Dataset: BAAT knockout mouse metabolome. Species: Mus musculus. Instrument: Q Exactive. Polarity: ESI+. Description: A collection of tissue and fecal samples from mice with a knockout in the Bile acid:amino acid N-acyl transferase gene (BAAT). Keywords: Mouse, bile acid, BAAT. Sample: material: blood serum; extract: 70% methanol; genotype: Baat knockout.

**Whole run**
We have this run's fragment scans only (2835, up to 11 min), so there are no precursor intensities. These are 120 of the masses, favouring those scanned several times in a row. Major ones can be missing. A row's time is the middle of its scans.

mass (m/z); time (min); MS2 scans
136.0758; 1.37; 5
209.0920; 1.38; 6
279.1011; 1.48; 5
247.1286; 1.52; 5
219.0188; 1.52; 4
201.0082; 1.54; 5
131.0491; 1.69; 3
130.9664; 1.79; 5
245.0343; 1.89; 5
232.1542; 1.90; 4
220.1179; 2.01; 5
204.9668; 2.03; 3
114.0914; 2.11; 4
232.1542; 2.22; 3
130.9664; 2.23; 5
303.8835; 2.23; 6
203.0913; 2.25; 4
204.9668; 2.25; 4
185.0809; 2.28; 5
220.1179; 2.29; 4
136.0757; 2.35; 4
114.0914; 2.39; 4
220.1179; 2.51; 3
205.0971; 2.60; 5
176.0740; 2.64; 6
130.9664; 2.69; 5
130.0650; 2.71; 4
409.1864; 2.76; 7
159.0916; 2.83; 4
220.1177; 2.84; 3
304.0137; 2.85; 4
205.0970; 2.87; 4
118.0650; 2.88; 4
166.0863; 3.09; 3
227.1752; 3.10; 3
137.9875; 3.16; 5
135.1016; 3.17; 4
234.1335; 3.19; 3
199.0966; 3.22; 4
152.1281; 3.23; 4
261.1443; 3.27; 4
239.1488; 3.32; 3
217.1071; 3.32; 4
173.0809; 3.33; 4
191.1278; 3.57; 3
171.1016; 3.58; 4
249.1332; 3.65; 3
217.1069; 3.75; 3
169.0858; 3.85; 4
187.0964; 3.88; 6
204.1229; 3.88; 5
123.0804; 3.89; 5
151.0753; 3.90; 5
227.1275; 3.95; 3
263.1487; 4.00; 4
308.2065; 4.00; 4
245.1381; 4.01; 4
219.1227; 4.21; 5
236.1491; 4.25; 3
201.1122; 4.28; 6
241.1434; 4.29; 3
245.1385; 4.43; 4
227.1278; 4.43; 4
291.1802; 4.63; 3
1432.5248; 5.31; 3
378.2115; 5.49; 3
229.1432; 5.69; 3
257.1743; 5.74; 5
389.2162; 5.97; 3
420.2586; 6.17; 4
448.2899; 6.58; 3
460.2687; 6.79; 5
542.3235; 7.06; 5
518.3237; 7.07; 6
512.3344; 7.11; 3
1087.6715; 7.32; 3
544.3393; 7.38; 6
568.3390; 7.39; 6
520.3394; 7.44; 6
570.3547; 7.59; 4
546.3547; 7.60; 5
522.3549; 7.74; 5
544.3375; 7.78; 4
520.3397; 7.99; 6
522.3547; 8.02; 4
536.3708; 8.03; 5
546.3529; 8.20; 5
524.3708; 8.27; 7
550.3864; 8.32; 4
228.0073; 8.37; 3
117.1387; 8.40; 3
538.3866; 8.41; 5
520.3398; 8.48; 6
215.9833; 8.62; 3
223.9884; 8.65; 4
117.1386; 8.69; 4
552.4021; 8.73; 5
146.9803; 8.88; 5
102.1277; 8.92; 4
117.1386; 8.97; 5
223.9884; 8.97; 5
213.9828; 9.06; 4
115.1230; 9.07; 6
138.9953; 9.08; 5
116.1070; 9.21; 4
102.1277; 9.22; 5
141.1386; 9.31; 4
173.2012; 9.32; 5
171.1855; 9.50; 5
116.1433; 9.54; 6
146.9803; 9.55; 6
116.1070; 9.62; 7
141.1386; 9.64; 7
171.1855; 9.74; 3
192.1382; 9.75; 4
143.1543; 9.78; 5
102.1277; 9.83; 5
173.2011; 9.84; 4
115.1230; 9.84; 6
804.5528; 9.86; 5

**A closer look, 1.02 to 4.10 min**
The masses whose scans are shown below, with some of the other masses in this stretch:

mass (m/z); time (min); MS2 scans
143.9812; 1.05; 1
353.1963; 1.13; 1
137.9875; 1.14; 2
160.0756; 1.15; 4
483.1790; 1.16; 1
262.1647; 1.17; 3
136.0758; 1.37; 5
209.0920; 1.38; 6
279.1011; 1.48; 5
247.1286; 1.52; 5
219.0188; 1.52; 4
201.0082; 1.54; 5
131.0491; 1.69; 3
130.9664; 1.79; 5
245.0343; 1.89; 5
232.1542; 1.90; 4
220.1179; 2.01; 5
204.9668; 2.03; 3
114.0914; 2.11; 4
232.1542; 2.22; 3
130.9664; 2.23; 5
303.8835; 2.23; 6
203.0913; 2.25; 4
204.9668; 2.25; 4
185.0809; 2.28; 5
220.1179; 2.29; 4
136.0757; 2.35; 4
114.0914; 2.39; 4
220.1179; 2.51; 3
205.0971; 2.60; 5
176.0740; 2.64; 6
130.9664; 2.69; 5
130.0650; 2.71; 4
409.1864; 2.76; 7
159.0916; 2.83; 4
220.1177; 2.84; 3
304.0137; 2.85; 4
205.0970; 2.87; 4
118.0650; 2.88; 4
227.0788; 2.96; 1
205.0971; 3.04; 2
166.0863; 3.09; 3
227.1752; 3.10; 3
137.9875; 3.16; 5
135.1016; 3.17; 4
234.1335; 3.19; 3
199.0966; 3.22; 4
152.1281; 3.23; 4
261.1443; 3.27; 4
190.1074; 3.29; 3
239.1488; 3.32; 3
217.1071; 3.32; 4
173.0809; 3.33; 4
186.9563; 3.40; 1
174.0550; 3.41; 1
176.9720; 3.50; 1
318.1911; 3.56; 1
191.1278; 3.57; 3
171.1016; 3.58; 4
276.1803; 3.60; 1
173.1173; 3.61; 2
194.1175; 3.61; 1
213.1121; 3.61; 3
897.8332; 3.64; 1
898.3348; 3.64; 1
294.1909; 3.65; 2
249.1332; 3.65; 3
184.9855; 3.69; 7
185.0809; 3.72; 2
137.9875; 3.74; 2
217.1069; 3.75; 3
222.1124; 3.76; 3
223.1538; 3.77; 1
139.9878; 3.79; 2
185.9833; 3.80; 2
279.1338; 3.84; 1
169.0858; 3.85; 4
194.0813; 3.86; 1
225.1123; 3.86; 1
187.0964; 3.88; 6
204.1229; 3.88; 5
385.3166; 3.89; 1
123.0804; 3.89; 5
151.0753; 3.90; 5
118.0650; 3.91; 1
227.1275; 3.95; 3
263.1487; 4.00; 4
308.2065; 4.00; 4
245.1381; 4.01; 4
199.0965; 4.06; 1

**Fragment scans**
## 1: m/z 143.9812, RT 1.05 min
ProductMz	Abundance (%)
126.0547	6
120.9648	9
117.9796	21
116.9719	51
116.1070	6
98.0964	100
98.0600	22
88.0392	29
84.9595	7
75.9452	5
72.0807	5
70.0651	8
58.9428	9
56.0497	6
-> Unassigned.

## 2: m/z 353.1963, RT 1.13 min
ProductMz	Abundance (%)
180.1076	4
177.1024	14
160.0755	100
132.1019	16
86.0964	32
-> Fragments with one fitting formula: 132.1019 C6H14NO2+, 86.0964 C5H12N+. Often a marker: 86.0964 (leucine or isoleucine immonium); isomers are possible. Ranked ion formulas (unconfirmed): C20H25N4O2+, score 0.15.

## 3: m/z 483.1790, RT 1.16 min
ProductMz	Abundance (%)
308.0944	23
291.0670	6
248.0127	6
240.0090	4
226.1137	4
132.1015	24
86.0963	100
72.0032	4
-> Fragments with one fitting formula: 132.1015 C6H14NO2+, 86.0963 C5H12N+. Often a marker: 86.0963 (leucine or isoleucine immonium); isomers are possible. Ranked ion formulas (unconfirmed): C22H31N2O8S+, score 0.20.

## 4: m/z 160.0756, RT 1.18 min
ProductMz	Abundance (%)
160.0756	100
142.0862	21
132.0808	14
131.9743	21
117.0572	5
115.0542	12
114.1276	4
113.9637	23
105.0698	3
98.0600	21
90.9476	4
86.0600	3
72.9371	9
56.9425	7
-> Ion formula C10H10NO+; adduct and structure open. This scan alone may not settle the call.

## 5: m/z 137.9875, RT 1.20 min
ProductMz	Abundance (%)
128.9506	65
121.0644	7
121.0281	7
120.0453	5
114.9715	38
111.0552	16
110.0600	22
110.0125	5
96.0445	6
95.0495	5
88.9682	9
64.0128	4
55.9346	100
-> Reads as inorganic or metal-containing ion. Estimated probability 0.80.

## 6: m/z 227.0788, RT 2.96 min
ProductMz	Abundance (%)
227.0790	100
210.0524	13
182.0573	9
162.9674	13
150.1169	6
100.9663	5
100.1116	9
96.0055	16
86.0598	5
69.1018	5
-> [M+Na]+ of C11H12N2O2; best candidate, uncertain: Tryptophan, NC(Cc1c[nH]c2ccccc12)C(=O)O. Estimated probability 0.54.
Fragment ions:
  m/z 86.0598 C4H8NO+
  m/z 96.0055 C2H3NNaO2+
  m/z 182.0573 C10H9NNaO+ (CH3NO lost)
  m/z 210.0524 C11H9NNaO2+ (NH3 lost)
  m/z 227.0790 C11H12N2NaO2+ precursor
Ranked candidates for C11H12N2O2 [M+Na]+:
  0.54 Tryptophan, NC(Cc1c[nH]c2ccccc12)C(=O)O
  0.46 not listed

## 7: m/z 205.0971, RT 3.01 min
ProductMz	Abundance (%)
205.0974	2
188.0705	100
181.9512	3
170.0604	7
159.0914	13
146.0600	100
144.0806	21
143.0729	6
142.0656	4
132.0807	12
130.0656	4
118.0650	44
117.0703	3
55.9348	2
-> Comes out with scan 6, and the two masses fit one molecule, C11H12N2O2, as [M+Na]+ there and [M+H]+ here. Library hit: Tryptophan; C11H12N2O2; [M+H]+; NC(Cc1c[nH]c2ccccc12)C(=O)O.
Fragment ions:
  m/z 117.0703 C9H9+ (C2H4N2O2 lost)
  m/z 118.0650 C8H8N+ from *c1c[nH]c2ccccc12
  m/z 130.0656 C9H8N+ indolylmethyl (quinolinium)
  m/z 132.0807 C9H10N+ from *Cc1c[nH]c2ccccc12
  m/z 142.0656 C10H8N+ (CH5NO2 lost)
  m/z 144.0806 C10H10N+ (CH3NO2 lost)
  m/z 146.0600 C9H8NO+ (C2H5NO lost)
  m/z 159.0914 C10H11N2+ tryptophan immonium
  m/z 170.0604 C11H8NO+ (H2O + NH3 lost)
  m/z 188.0705 C11H10NO2+ (NH3 lost)
  m/z 205.0974 C11H13N2O2+ precursor

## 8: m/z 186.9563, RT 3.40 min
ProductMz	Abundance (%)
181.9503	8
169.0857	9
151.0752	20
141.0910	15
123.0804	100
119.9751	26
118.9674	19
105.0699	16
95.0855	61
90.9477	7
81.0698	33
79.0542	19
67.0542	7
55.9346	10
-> Reads as inorganic or metal-containing ion. This scan alone may not settle the call. Estimated probability 0.78.

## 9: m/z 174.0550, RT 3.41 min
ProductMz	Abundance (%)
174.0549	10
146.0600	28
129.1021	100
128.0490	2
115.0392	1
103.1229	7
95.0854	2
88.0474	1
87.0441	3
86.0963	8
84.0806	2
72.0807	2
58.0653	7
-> Ion formula C10H8NO2+; adduct and structure open. This scan alone may not settle the call. Some main peaks are unassigned, so the spectrum may be mixed.

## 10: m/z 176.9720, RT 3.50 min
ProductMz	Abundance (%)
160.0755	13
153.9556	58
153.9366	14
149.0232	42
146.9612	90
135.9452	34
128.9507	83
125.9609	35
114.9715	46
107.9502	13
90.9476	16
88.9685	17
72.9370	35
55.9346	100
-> Reads as inorganic or metal-containing ion. Estimated probability 0.80.

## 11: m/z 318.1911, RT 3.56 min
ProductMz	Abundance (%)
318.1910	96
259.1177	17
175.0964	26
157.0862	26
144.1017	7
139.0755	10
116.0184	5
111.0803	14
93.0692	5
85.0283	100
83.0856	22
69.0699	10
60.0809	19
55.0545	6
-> A weak lead: CAR 8:1;O2, C15H27NO6, [M+H]+. Estimated probability 0.69.
Fragment ions:
  m/z 55.0545 C4H7+
  m/z 60.0809 C3H10N+
  m/z 69.0699 C5H9+
  m/z 83.0856 C6H11+
  m/z 85.0283 C4H5O2+
  m/z 93.0692 C7H9+
  m/z 111.0803 C7H11O+
  m/z 139.0755 C8H11O2+
  m/z 144.1017 C7H14NO2+
  m/z 157.0862 C8H13O3+
  m/z 175.0964 C8H15O4+
  m/z 259.1177 C12H19O6+ (C3H9N lost)
  m/z 318.1910 C15H28NO6+ precursor

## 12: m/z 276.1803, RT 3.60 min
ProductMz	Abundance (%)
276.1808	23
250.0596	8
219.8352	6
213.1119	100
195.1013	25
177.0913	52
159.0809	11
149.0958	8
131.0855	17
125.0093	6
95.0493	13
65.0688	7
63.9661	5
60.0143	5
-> C13H26NO5+; most likely C13H22O5 as [M+NH4]+. No structure assigned. Estimated probability 0.82.
Fragment ions:
  m/z 95.0493 C6H7O+
  m/z 131.0855 C10H11+
  m/z 149.0958 C10H13O+
  m/z 159.0809 C11H11O+
  m/z 177.0913 C11H13O2+
  m/z 195.1013 C11H15O3+
  m/z 213.1119 C11H17O4+
  m/z 276.1808 C13H26NO5+ precursor

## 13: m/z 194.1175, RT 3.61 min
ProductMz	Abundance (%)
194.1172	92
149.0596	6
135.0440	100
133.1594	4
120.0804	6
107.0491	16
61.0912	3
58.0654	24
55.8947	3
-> [M]+ of C11H16NO2; best candidate, uncertain: (4-carboxyphenyl)methyl-trimethylazanium, C[N+](C)(C)Cc1ccc(C(=O)O)cc1. Estimated probability 0.57.
Fragment ions:
  m/z 58.0654 C3H8N+
  m/z 107.0491 C7H7O+ (C4H9NO lost)
  m/z 120.0804 C8H10N+ (C3H6O2 lost)
  m/z 135.0440 C8H7O2+ (C3H9N lost)
  m/z 149.0596 C9H9O2+ (C2H7N lost)
  m/z 194.1172 C11H16NO2+ precursor
Ranked candidates for C11H16NO2 [M]+:
  0.57 (4-carboxyphenyl)methyl-trimethylazanium, C[N+](C)(C)Cc1ccc(C(=O)O)cc1
  0.06 (3-carboxyphenyl)methyl-trimethylazanium, C[N+](C)(C)Cc1cccc(C(=O)O)c1
  0.37 not listed

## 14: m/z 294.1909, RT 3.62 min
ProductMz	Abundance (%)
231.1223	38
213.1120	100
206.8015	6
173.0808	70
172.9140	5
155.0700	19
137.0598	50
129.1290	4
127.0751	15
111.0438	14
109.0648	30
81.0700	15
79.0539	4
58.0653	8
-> C13H28NO6+; most likely C13H24O6 as [M+NH4]+. No structure assigned. Estimated probability 0.75.
Fragment ions:
  m/z 79.0539 C6H7+
  m/z 81.0700 C6H9+
  m/z 109.0648 C7H9O+
  m/z 111.0438 C6H7O2+
  m/z 127.0751 C7H11O2+
  m/z 137.0598 C8H9O2+
  m/z 155.0700 C8H11O3+
  m/z 213.1120 C11H17O4+
  m/z 231.1223 C11H19O5+

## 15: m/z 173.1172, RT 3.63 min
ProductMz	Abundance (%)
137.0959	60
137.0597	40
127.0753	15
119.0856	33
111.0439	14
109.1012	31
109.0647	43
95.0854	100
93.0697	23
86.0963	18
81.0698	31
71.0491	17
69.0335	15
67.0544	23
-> Mass differences fit 2 H2O to 137.0959, C2H6O to 127.0753, 3 H2O to 119.0856, CH2O2 + H2O to 109.1012. Fragments with one fitting formula: 127.0753 C7H11O2+, 109.1012 C8H13+, 95.0854 C7H11+, 81.0698 C6H9+, 71.0491 C4H7O+, 69.0335 C4H5O+, 67.0544 C5H7+.

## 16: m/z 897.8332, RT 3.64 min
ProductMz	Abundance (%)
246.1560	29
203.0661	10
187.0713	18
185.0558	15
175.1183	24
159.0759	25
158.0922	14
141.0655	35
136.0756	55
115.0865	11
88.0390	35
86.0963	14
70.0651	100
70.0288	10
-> Fragments with one fitting formula: 159.0759 C6H11N2O3+, 158.0922 C6H12N3O2+, 141.0655 C6H9N2O2+, 136.0756 C8H10NO+, 115.0865 C5H11N2O+, 88.0390 C3H6NO2+, 86.0963 C5H12N+, 70.0651 C4H8N+, 70.0288 C3H4NO+. Often a marker: 136.0756 (tyrosine immonium), 70.0651 (proline immonium); isomers are possible.

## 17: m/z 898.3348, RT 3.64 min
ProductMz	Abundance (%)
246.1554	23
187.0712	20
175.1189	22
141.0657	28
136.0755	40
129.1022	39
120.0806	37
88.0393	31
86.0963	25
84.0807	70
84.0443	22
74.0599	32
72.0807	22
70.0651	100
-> Fragments with one fitting formula: 141.0657 C6H9N2O2+, 136.0755 C8H10NO+, 129.1022 C6H13N2O+, 120.0806 C8H10N+, 88.0393 C3H6NO2+, 86.0963 C5H12N+, 84.0807 C5H10N+, 84.0443 C4H6NO+, 74.0599 C3H8NO+, 72.0807 C4H10N+, 70.0651 C4H8N+. Often a marker: 136.0755 (tyrosine immonium), 120.0806 (phenylalanine immonium), 86.0963 (leucine or isoleucine immonium); isomers are possible.

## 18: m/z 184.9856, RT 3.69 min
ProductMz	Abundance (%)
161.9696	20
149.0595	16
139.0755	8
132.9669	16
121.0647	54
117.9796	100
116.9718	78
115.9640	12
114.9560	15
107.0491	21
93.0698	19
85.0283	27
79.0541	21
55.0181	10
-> Reads as inorganic or metal-containing ion. This scan alone may not settle the call. Estimated probability 0.78.

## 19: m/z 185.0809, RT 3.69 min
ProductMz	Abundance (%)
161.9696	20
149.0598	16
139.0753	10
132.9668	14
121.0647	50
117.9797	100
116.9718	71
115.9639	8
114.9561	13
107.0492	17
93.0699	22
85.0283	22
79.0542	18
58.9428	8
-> Ion formula C9H13O4+; adduct and structure open. This scan alone may not settle the call. Some main peaks are unassigned, so the spectrum may be mixed.

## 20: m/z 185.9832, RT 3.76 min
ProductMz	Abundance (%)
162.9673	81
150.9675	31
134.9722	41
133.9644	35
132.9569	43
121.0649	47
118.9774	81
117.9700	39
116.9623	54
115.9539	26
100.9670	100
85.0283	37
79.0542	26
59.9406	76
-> Reads as inorganic or metal-containing ion. Estimated probability 0.80.

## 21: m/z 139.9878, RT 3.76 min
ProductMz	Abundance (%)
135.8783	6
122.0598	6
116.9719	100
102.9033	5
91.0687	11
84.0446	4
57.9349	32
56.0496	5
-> Reads as inorganic or metal-containing ion. This scan alone may not settle the call. Estimated probability 0.78.

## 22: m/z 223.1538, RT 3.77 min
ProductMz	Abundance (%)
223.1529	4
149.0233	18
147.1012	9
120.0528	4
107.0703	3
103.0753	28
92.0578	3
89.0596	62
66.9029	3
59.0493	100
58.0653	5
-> Likely Tetraglyme, COCCOCCOCCOCCOC or a close isomer (C10H22O5, [M+H]+). Estimated probability 0.72. Class: Organooxygen compounds.
Fragment ions:
  m/z 59.0493 C3H7O+
  m/z 89.0596 C4H9O2+
  m/z 103.0753 C5H11O2+
  m/z 147.1012 C7H15O3+ (C3H8O2 lost)
  m/z 223.1529 C10H23O5+ precursor
Ranked candidates for C10H22O5 [M+H]+:
  0.39 Tetraglyme, COCCOCCOCCOCCOC
  0.04 CC(O)COC(C)COCCOCCO (in silico)
  0.57 not listed

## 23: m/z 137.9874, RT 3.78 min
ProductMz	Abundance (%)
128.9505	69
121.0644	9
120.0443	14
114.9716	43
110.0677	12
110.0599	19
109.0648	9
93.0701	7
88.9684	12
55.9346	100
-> Reads as inorganic or metal-containing ion. Estimated probability 0.80.

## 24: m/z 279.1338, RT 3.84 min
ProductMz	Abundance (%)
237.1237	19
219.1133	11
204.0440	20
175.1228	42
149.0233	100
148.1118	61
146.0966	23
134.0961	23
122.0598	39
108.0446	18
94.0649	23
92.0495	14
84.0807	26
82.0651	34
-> Tentative composition C14H19N2O4+. Estimated probability 0.52.
Fragment ions:
  m/z 82.0651 C5H8N+
  m/z 84.0807 C5H10N+
  m/z 92.0495 C6H6N+
  m/z 94.0649 C6H8N+
  m/z 108.0446 C6H6NO+
  m/z 122.0598 C7H8NO+
  m/z 134.0961 C9H12N+
  m/z 146.0966 C10H12N+
  m/z 148.1118 C10H14N+
  m/z 149.0233 C8H5O3+
  m/z 175.1228 C11H15N2+
  m/z 219.1133 C12H15N2O2+ (C2H4O2 lost)
  m/z 237.1237 C12H17N2O3+ (C2H2O lost)

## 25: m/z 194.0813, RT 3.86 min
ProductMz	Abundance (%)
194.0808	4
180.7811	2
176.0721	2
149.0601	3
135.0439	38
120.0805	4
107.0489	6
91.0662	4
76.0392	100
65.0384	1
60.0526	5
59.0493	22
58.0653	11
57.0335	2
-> Likely Phenylacetylglycine, O=C(O)CNC(=O)Cc1ccccc1 (C10H11NO3, [M+H]+). Estimated probability 0.86.
Fragment ions:
  m/z 58.0653 C3H8N+
  m/z 59.0493 C3H7O+
  m/z 76.0392 C2H6NO2+
  m/z 107.0489 C7H7O+ (C3H5NO2 lost)
  m/z 120.0805 C8H10N+ (C2H2O3 lost)
  m/z 135.0439 C8H7O2+ (C2H5NO lost)
  m/z 194.0808 C10H12NO3+ precursor
Ranked candidates for C10H11NO3 [M+H]+:
  0.86 Phenylacetylglycine, O=C(O)CNC(=O)Cc1ccccc1
  0.14 not listed

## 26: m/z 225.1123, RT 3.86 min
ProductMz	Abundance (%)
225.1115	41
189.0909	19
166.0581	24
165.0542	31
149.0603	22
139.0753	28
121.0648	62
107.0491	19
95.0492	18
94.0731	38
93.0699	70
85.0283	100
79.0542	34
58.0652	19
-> C12H17O4+; most likely C12H16O4 as [M+H]+. No structure assigned. Estimated probability 0.73.
Fragment ions:
  m/z 79.0542 C6H7+
  m/z 85.0283 C4H5O2+
  m/z 93.0699 C7H9+
  m/z 95.0492 C6H7O+
  m/z 107.0491 C7H7O+
  m/z 121.0648 C8H9O+
  m/z 139.0753 C8H11O2+ (C4H6O2 lost)
  m/z 149.0603 C9H9O2+ (C3H8O2 lost)
  m/z 165.0542 C9H9O3+ (C3H8O lost)
  m/z 189.0909 C12H13O2+ (2 H2O lost)
  m/z 225.1115 C12H17O4+ precursor

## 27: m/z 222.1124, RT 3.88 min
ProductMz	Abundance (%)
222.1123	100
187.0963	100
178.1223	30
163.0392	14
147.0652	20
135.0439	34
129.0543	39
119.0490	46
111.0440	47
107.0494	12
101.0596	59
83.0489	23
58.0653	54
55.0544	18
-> Tentative composition C12H16NO3+. Estimated probability 0.82.
Fragment ions:
  m/z 55.0544 C4H7+
  m/z 58.0653 C3H8N+
  m/z 83.0489 C5H7O+
  m/z 101.0596 C5H9O2+
  m/z 107.0494 C7H7O+
  m/z 111.0440 C6H7O2+
  m/z 119.0490 C8H7O+
  m/z 129.0543 C6H9O3+ (C6H7N lost)
  m/z 135.0439 C8H7O2+ (C4H9NO lost)
  m/z 163.0392 C9H7O3+ (C3H9N lost)
  m/z 178.1223 C11H16NO+ (CO2 lost)
  m/z 222.1123 C12H16NO3+ precursor

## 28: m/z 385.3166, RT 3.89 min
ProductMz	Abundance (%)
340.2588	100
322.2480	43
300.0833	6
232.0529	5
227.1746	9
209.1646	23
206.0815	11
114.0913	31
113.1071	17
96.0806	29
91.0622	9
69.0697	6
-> Mass differences fit C2H7N to 340.2588. Ranked ion formulas (unconfirmed): C20H41N4O3+, score 0.58. Top candidate: [M+H]+ of C20H40N4O3. Under C20H41N4O3+: assigned ions: 340.2588 C18H34N3O3+, 322.2480 C18H32N3O2+, 227.1746 C12H23N2O2+, 209.1646 C12H21N2O+, 206.0815 C11H12NO3+, 114.0913 C6H12NO+, 113.1071 C6H13N2+, 96.0806 C6H10N+, 69.0697 C5H9+.

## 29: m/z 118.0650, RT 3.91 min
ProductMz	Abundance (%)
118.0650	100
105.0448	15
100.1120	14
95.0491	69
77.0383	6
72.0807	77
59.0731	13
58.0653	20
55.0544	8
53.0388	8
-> Ion formula C8H8N+; adduct and structure open.

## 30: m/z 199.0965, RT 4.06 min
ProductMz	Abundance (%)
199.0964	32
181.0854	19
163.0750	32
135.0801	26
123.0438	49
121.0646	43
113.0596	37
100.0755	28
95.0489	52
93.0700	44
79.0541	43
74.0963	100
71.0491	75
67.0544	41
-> Ion formula C10H15O4+; adduct and structure open. Estimated probability 0.99.
Fragment ions:
  m/z 67.0544 C5H7+
  m/z 71.0491 C4H7O+
  m/z 79.0541 C6H7+
  m/z 93.0700 C7H9+
  m/z 95.0489 C6H7O+
  m/z 113.0596 C6H9O2+ (C4H6O2 lost)
  m/z 121.0646 C8H9O+ (C2H6O3 lost)
  m/z 123.0438 C7H7O2+ (C3H8O2 lost)
  m/z 135.0801 C9H11O+ (CH2O2 + H2O lost)
  m/z 163.0750 C10H11O2+ (2 H2O lost)
  m/z 181.0854 C10H13O3+ (H2O lost)
  m/z 199.0964 C10H15O4+ precursor

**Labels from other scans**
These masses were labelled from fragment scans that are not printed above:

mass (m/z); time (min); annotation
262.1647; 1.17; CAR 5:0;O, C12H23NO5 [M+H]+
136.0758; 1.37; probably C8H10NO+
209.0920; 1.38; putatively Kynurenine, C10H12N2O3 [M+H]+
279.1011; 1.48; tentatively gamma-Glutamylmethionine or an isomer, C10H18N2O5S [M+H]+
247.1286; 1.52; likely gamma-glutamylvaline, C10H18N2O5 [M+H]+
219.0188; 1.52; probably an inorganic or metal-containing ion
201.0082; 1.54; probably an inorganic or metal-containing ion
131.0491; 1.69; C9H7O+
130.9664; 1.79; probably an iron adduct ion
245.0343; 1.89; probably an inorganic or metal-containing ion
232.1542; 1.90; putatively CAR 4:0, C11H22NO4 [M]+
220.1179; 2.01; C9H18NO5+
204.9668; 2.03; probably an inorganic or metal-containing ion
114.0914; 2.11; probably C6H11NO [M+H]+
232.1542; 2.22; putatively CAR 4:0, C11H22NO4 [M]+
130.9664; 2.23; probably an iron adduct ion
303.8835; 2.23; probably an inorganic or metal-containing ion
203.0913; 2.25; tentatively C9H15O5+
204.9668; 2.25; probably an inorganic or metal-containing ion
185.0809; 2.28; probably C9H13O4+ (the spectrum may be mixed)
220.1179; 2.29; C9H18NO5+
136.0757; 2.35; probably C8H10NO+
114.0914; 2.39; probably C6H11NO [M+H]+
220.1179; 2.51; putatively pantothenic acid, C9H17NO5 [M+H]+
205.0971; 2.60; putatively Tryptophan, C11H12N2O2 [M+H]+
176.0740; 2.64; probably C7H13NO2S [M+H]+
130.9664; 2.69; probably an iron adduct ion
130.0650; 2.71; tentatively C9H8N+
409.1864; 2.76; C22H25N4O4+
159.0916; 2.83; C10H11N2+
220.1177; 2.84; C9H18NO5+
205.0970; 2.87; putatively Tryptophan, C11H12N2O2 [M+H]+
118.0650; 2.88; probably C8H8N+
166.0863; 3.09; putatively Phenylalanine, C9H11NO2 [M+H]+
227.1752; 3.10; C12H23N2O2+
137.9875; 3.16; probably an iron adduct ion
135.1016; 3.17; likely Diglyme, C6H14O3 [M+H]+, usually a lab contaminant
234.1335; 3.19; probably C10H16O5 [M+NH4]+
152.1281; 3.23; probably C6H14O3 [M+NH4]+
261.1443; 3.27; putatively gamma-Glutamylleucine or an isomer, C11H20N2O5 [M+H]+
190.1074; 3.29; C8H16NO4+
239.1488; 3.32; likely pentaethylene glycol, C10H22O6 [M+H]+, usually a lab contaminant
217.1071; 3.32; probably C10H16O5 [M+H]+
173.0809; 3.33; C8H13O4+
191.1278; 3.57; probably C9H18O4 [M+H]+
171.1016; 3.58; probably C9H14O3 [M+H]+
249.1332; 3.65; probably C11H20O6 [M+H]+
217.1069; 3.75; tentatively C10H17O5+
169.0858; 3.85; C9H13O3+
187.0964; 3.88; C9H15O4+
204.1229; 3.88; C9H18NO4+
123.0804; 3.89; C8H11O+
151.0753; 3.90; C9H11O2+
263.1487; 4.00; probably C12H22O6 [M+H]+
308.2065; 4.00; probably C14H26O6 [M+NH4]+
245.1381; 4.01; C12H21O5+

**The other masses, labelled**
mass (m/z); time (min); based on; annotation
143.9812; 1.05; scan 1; unlabelled
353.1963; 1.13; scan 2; unlabelled
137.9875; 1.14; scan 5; probably an inorganic or metal-containing ion
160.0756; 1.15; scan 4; probably C10H10NO+
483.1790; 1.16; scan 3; unlabelled
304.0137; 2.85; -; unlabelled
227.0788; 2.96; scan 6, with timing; probably [M+Na]+ of the molecule that gives 205.0971 (putatively Tryptophan)
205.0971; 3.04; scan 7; putatively Tryptophan, C11H12N2O2 [M+H]+
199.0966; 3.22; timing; probably [M+H-H2O]+ of the molecule that gives 234.1335 (C10H16O5)
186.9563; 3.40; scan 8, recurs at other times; probably an inorganic or metal-containing ion (perhaps background, or a peak's tail)
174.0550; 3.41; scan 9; probably C10H8NO2+ (the spectrum may be mixed)
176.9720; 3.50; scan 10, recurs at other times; probably an inorganic or metal-containing ion (perhaps background, or a peak's tail)
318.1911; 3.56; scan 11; tentatively CAR 8:1;O2, C15H27NO6 [M+H]+
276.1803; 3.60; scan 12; probably C13H22O5 [M+NH4]+
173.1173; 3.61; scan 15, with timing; probably [M+H-H2O]+ of the molecule that gives 191.1278 (C9H18O4)
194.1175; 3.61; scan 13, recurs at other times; tentatively (4-carboxyphenyl)methyl-trimethylazanium, C11H16NO2 [M]+, usually a lab contaminant (perhaps background, or a peak's tail)
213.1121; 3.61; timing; probably [M+H-2H2O]+ of the molecule that gives 249.1332 (C11H20O6)
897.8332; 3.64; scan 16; unlabelled
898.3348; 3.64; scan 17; unlabelled
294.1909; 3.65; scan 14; probably C13H24O6 [M+NH4]+
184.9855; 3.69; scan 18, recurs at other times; probably an inorganic or metal-containing ion (perhaps background, or a peak's tail)
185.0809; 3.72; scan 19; probably C9H13O4+ (the spectrum may be mixed)
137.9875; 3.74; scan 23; probably an inorganic or metal-containing ion
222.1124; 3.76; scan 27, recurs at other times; tentatively C12H16NO3+ (perhaps background, or a peak's tail)
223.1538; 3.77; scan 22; likely Tetraglyme or an isomer, C10H22O5 [M+H]+, usually a lab contaminant
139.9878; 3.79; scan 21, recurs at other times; probably an inorganic or metal-containing ion (perhaps background, or a peak's tail)
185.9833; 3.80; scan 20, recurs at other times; probably an inorganic or metal-containing ion (perhaps background, or a peak's tail)
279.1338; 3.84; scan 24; tentatively C14H19N2O4+
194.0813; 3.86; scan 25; likely Phenylacetylglycine, C10H11NO3 [M+H]+
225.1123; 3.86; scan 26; probably C12H16O4 [M+H]+
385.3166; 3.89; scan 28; unlabelled
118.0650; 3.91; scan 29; probably C8H8N+
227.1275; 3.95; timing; probably [M+H-2H2O]+ of the molecule that gives 263.1487 (C12H22O6)
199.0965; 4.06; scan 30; C10H15O4+

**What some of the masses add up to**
- At 3.04 min, 2 masses probably come from one molecule, putatively Tryptophan (C11H12N2O2): 205.0971 [M+H]+ and 227.0788 [M+Na]+.
- At 3.19 min, 2 masses probably come from one molecule, C10H16O5: 234.1335 [M+NH4]+ and 199.0966 [M+H-H2O]+.
- At 3.57 min, 2 masses probably come from one molecule, C9H18O4: 191.1278 [M+H]+ and 173.1173 [M+H-H2O]+.
- At 3.65 min, 2 masses probably come from one molecule, C11H20O6: 249.1332 [M+H]+ and 213.1121 [M+H-2H2O]+.
- At 4.00 min, 2 masses probably come from one molecule, C12H22O6: 263.1487 [M+H]+ and 227.1275 [M+H-2H2O]+.